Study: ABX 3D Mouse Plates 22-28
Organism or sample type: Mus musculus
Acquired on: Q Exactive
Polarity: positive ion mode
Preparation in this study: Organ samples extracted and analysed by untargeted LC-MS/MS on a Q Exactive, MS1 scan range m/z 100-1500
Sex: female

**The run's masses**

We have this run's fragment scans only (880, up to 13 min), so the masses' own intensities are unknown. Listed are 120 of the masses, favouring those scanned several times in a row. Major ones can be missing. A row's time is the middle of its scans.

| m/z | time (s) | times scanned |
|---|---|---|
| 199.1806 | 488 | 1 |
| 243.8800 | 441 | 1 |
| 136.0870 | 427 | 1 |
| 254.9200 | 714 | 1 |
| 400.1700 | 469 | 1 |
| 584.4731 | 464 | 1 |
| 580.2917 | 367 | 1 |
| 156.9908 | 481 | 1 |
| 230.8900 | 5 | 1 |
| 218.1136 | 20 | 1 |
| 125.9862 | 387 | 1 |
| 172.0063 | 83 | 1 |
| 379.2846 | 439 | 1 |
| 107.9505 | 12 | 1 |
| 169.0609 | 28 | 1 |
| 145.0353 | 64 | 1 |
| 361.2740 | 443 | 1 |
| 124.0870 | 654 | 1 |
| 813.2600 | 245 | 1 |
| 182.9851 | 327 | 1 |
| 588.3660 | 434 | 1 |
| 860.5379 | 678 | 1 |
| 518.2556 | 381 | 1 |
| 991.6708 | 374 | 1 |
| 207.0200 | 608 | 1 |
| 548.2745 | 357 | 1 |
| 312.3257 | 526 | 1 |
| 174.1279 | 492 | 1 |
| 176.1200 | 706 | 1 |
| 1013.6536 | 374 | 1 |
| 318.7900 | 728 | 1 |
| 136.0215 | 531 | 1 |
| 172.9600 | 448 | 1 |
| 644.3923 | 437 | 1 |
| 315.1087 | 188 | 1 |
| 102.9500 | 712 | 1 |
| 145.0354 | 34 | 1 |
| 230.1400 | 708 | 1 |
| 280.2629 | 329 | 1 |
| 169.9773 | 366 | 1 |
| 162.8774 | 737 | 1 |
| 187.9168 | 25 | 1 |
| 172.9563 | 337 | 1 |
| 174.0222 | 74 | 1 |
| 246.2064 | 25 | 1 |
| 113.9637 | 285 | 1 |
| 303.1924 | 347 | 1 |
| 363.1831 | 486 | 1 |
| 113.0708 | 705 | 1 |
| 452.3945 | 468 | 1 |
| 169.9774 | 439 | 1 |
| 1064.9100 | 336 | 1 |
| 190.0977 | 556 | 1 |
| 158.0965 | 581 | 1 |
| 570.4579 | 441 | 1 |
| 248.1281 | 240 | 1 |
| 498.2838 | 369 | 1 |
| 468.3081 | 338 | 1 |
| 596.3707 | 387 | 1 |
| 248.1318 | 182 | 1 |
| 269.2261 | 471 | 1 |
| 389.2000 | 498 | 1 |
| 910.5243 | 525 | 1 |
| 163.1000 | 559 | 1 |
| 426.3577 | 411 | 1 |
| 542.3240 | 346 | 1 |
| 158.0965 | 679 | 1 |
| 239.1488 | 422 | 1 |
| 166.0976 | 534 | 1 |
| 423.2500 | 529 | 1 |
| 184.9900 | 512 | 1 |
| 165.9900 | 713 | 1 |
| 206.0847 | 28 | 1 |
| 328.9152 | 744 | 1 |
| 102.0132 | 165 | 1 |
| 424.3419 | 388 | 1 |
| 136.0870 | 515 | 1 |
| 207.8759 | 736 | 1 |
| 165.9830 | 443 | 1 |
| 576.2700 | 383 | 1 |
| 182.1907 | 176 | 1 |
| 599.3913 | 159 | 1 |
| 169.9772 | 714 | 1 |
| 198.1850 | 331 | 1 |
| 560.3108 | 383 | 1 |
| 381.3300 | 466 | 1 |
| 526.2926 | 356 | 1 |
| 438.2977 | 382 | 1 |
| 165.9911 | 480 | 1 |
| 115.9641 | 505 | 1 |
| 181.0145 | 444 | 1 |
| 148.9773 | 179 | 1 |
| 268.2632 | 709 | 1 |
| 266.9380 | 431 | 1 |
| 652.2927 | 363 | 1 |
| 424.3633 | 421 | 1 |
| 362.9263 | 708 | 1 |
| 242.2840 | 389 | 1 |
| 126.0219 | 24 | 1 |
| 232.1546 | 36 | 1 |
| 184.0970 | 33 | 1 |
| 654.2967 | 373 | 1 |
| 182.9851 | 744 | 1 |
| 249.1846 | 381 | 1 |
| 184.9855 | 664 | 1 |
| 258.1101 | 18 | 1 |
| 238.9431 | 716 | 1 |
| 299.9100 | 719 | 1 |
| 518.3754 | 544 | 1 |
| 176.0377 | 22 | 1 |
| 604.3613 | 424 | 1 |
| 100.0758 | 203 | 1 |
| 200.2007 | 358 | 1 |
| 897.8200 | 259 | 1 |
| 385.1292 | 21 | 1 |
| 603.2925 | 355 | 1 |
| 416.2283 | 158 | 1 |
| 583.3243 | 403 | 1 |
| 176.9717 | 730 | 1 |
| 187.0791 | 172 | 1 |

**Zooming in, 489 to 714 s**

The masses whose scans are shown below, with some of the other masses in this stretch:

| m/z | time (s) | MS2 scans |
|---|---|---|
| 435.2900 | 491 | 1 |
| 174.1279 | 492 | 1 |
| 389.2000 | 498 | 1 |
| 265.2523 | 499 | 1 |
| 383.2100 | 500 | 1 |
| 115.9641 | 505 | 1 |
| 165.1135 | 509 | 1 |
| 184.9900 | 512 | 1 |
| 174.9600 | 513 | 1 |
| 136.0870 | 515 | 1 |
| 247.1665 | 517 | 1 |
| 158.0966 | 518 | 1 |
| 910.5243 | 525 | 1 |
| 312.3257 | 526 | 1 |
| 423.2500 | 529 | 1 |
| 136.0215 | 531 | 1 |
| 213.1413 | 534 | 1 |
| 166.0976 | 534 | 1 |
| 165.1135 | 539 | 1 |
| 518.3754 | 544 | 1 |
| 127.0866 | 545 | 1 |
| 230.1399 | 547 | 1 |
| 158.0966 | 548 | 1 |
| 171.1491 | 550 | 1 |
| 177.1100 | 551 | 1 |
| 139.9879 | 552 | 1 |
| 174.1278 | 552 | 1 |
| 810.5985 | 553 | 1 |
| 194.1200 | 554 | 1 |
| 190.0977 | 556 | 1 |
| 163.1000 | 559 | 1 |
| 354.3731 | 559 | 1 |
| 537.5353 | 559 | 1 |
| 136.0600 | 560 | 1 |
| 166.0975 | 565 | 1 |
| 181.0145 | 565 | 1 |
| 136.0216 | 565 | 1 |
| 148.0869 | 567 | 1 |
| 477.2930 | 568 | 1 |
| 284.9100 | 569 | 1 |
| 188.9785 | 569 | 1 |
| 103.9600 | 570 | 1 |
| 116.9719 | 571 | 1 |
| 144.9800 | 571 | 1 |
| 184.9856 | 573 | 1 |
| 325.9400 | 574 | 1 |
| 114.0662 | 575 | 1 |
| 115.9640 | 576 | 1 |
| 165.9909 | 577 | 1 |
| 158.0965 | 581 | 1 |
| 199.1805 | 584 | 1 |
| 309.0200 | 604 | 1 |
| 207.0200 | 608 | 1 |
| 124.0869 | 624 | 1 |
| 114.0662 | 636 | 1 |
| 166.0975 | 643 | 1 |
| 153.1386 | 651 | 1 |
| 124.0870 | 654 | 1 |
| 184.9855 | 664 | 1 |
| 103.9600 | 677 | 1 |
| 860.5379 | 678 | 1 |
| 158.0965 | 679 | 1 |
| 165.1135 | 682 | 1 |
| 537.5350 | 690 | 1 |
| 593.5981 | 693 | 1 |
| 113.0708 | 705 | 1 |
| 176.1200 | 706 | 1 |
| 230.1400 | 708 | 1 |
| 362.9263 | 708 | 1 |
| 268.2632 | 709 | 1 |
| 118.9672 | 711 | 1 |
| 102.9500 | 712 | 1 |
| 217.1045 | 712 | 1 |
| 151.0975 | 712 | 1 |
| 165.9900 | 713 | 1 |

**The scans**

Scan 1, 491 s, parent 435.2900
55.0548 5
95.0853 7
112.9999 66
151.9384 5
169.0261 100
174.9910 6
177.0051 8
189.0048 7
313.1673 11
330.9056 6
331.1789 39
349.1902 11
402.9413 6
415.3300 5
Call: Small ions: 95.0853 C7H11+, 55.0548 C4H7+. No formula scored well. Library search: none.

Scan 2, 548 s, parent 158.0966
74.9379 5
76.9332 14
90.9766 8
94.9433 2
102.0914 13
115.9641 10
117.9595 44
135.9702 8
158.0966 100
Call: Likely inorganic or metal-containing ion. Confidence 0.80.

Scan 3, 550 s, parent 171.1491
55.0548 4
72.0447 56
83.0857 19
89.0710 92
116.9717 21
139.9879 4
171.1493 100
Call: [M+H]+ of C9H18N2O; best candidate, uncertain: 3-Cyclohexyl-1,1-dimethylurea, CN(C)C(=O)NC1CCCCC1. Confidence 0.58.
Chance of each structure for C9H18N2O [M+H]+: 3-Cyclohexyl-1,1-dimethylurea, CN(C)C(=O)NC1CCCCC1 0.58; not listed 0.42
Assigned peaks: 171.1493 precursor; 89.0710 C3H9N2O+ (C6H10 lost); 83.0857 C6H11+ (C3H8N2O lost); 72.0447 C3H6NO+ (C6H13N lost); 55.0548 C4H7+ (C5H12N2O lost)

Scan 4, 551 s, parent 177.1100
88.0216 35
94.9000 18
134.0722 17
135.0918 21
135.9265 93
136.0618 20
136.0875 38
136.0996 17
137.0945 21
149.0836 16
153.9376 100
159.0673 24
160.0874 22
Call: No formula scored well. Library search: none.

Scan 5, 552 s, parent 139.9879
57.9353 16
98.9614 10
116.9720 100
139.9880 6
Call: Reads as nickel adduct ion (NiC4H6N2+). Confidence 0.60.

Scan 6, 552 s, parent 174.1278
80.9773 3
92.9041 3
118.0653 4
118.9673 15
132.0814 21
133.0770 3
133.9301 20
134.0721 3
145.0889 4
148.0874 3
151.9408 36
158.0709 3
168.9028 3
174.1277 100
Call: The ion is C12H16N+. A better scan would help confirm this.

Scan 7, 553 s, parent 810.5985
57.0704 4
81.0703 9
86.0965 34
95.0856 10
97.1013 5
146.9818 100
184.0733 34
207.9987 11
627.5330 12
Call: Best ion formula, uncertain: C46H85NO8P+. A better scan would help confirm this.

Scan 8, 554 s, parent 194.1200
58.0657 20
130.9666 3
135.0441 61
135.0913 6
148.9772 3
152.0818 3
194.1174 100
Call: C11H16NO2+; most likely C11H15NO2 as [M+H]+. No structure assigned. Confidence 0.87.
Assigned peaks: 194.1174 precursor; 135.0441 C8H7O2+ (C3H9N lost); 58.0657 C3H8N+ (C8H8O2 lost)

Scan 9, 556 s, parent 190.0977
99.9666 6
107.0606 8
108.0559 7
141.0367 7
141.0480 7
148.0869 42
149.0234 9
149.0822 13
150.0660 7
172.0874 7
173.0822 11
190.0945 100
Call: Precursor loses H2O to 172.0874, C2H2O to 148.0869. Small ions: 172.0874 C10H10N3+, 149.0822 C7H9N4+, 148.0869 C8H10N3+, 108.0559 C5H6N3+, 107.0606 C6H7N2+. No formula scored well. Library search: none.

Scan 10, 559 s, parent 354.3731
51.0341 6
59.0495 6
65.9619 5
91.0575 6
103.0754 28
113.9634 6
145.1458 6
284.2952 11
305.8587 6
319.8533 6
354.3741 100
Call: The ion is C23H48NO+. A better scan would help confirm this.

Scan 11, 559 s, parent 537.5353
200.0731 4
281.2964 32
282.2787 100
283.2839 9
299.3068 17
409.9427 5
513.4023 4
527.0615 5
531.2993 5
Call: [M+H]+ of C34H68N2O2; a weak lead is N-[2-(hexadecanoylamino)ethyl]hexadecanamide, CCCCCCCCCCCCCCCC(=O)NCCNC(=O)CCCCCCCCCCCCCCC or something close to it. Confidence 0.67. Likely class: Fatty Acyls.
Assigned peaks: 299.3068 C18H39N2O+; 282.2787 C18H36NO+; 281.2964 C18H37N2+

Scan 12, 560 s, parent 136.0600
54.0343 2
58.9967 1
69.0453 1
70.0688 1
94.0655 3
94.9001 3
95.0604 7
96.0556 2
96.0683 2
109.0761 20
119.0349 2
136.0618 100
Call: Small ions: 69.0453 C3H5N2+. No formula scored well. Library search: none.

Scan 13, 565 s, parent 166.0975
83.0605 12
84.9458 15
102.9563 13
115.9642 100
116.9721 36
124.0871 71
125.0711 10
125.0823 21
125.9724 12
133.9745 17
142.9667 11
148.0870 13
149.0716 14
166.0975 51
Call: The ion is C8H12N3O+. A better scan would help confirm this.

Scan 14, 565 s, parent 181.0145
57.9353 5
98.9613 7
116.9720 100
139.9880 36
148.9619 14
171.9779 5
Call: Likely inorganic or metal-containing ion. Confidence 0.80.

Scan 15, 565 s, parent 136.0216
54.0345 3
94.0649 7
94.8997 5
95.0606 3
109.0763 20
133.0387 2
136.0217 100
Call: No formula scored well. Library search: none.

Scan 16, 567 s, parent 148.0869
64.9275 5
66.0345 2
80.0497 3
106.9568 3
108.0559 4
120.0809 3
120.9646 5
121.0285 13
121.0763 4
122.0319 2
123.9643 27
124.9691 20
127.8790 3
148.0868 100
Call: C8H10N3+; most likely C8H9N3 as [M+H]+. No structure assigned.

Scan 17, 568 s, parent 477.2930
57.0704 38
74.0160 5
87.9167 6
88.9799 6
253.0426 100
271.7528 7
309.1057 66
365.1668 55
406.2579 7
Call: Best ion formula, uncertain: C28H43FO3P+. Confidence 0.62.
Chance of each structure for C28H42FO3P [M+H]+: CC(C)(C)c1ccc(OP(=O)(F)Oc2ccc(C(C)(C)C)cc2C(C)(C)C)c(C(C)(C)C)c1 0.49; not listed 0.51
Assigned peaks: 365.1668 C20H27FO3P+ (C8H16 lost); 309.1057 C16H19FO3P+ (C12H24 lost); 253.0426 C12H11FO3P+; 57.0704 C4H9+

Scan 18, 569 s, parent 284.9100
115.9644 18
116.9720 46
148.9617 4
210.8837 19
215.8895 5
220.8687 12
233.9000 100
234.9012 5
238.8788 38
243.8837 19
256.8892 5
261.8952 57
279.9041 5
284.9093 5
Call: Likely inorganic or metal-containing ion. Confidence 0.80.

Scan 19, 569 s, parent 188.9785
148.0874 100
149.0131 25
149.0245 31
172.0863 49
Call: Likely siloxane background ion. A better scan would help confirm this. Confidence 0.87.

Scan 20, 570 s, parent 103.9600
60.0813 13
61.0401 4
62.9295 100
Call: Likely inorganic or metal-containing ion. A better scan would help confirm this. Confidence 0.78.

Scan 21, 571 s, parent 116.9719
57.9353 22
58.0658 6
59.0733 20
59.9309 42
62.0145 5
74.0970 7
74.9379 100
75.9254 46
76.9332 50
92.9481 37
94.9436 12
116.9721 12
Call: Likely inorganic or metal-containing ion. Confidence 0.80.

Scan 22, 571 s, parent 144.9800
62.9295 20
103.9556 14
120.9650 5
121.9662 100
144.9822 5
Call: Likely inorganic or metal-containing ion. Confidence 0.80.

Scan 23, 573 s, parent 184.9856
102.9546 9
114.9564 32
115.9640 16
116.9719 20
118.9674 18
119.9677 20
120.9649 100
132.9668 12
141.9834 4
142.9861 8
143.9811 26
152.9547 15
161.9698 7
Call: Likely inorganic or metal-containing ion. Confidence 0.80.

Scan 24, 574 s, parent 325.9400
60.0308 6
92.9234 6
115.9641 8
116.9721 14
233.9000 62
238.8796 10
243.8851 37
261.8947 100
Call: Likely inorganic or metal-containing ion. Confidence 0.80.

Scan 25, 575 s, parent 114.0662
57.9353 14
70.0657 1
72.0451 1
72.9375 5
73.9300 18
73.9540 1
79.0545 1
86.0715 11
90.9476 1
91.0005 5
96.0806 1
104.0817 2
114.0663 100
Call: Best ion formula, uncertain: C4H8N3O+.

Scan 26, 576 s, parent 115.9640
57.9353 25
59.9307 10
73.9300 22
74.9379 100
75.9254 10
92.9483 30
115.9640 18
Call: Likely inorganic or metal-containing ion. Confidence 0.80.

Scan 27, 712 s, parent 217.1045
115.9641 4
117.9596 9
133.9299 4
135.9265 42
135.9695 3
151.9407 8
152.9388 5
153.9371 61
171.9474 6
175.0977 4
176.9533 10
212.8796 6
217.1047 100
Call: Likely inorganic or metal-containing ion. Confidence 0.80.

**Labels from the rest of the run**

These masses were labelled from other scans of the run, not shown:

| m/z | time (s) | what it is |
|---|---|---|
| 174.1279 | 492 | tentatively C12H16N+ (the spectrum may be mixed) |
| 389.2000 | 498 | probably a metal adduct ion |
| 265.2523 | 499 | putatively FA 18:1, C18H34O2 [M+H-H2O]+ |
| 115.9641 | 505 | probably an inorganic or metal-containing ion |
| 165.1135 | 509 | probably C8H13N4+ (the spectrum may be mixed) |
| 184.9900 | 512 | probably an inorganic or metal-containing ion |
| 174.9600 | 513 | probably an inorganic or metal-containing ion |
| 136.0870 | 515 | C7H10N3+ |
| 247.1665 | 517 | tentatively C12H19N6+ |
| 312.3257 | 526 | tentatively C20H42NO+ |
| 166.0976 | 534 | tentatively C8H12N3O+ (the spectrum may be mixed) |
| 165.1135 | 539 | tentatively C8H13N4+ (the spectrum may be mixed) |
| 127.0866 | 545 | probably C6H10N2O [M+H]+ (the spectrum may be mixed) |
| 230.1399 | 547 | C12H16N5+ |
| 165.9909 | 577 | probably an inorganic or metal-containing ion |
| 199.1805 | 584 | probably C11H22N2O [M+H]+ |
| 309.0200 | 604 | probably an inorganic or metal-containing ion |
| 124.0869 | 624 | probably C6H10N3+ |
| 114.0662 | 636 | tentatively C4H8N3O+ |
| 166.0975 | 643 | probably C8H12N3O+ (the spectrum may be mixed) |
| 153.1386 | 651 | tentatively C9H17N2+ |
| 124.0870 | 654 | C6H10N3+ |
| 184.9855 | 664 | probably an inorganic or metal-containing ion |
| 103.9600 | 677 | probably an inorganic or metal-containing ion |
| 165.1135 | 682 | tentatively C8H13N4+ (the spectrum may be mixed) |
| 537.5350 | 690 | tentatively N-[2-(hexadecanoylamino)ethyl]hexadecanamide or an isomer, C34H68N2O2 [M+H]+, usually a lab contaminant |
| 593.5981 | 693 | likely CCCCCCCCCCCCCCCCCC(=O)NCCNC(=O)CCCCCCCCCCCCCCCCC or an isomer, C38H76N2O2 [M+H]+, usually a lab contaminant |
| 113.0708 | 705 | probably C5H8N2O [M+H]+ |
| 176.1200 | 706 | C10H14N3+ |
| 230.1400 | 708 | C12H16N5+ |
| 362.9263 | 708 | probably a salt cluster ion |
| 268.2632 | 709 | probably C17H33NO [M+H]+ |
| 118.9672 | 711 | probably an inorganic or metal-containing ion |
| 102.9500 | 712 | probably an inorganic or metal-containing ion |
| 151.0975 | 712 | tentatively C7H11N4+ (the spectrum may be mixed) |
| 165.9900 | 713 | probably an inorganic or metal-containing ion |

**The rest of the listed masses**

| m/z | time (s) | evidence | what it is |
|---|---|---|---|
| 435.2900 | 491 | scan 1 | unlabelled |
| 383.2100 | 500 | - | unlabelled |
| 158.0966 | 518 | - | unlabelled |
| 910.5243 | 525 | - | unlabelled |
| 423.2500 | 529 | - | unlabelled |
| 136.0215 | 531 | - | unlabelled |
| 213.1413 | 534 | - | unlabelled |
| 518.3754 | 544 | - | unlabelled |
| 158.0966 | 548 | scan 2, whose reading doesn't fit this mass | unlabelled |
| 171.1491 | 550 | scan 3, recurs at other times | tentatively 3-Cyclohexyl-1,1-dimethylurea, C9H18N2O [M+H]+ (perhaps background, or a peak's tail) |
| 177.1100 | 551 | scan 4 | unlabelled |
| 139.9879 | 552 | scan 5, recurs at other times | probably a nickel adduct ion (perhaps background, or a peak's tail) |
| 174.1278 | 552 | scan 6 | probably C12H16N+ |
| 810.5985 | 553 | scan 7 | tentatively C46H85NO8P+ |
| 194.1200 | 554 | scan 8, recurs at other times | probably C11H15NO2 [M+H]+ (perhaps background, or a peak's tail) |
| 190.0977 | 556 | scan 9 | unlabelled |
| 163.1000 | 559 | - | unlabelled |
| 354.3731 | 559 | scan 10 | probably C23H48NO+ |
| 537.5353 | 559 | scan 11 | tentatively N-[2-(hexadecanoylamino)ethyl]hexadecanamide or an isomer, C34H68N2O2 [M+H]+, usually a lab contaminant |
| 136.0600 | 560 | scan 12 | unlabelled |
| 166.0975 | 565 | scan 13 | probably C8H12N3O+ |
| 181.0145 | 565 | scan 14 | probably an inorganic or metal-containing ion |
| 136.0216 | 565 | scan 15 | unlabelled |
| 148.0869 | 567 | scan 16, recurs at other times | probably C8H9N3 [M+H]+ (perhaps background, or a peak's tail) |
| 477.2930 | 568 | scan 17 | tentatively C28H43FO3P+ |
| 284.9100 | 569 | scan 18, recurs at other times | probably an inorganic or metal-containing ion (perhaps background, or a peak's tail) |
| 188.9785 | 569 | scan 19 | probably a siloxane background ion |
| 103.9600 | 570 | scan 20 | probably an inorganic or metal-containing ion |
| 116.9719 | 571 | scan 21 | probably an inorganic or metal-containing ion |
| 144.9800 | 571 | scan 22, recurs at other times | probably an inorganic or metal-containing ion (perhaps background, or a peak's tail) |
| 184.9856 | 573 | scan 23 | probably an inorganic or metal-containing ion |
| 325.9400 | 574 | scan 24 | probably an inorganic or metal-containing ion |
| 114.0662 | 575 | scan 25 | tentatively C4H8N3O+ |
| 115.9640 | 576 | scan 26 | probably an inorganic or metal-containing ion |
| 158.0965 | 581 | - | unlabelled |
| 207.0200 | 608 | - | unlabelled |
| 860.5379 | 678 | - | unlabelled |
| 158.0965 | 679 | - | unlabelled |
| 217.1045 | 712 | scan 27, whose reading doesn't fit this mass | unlabelled |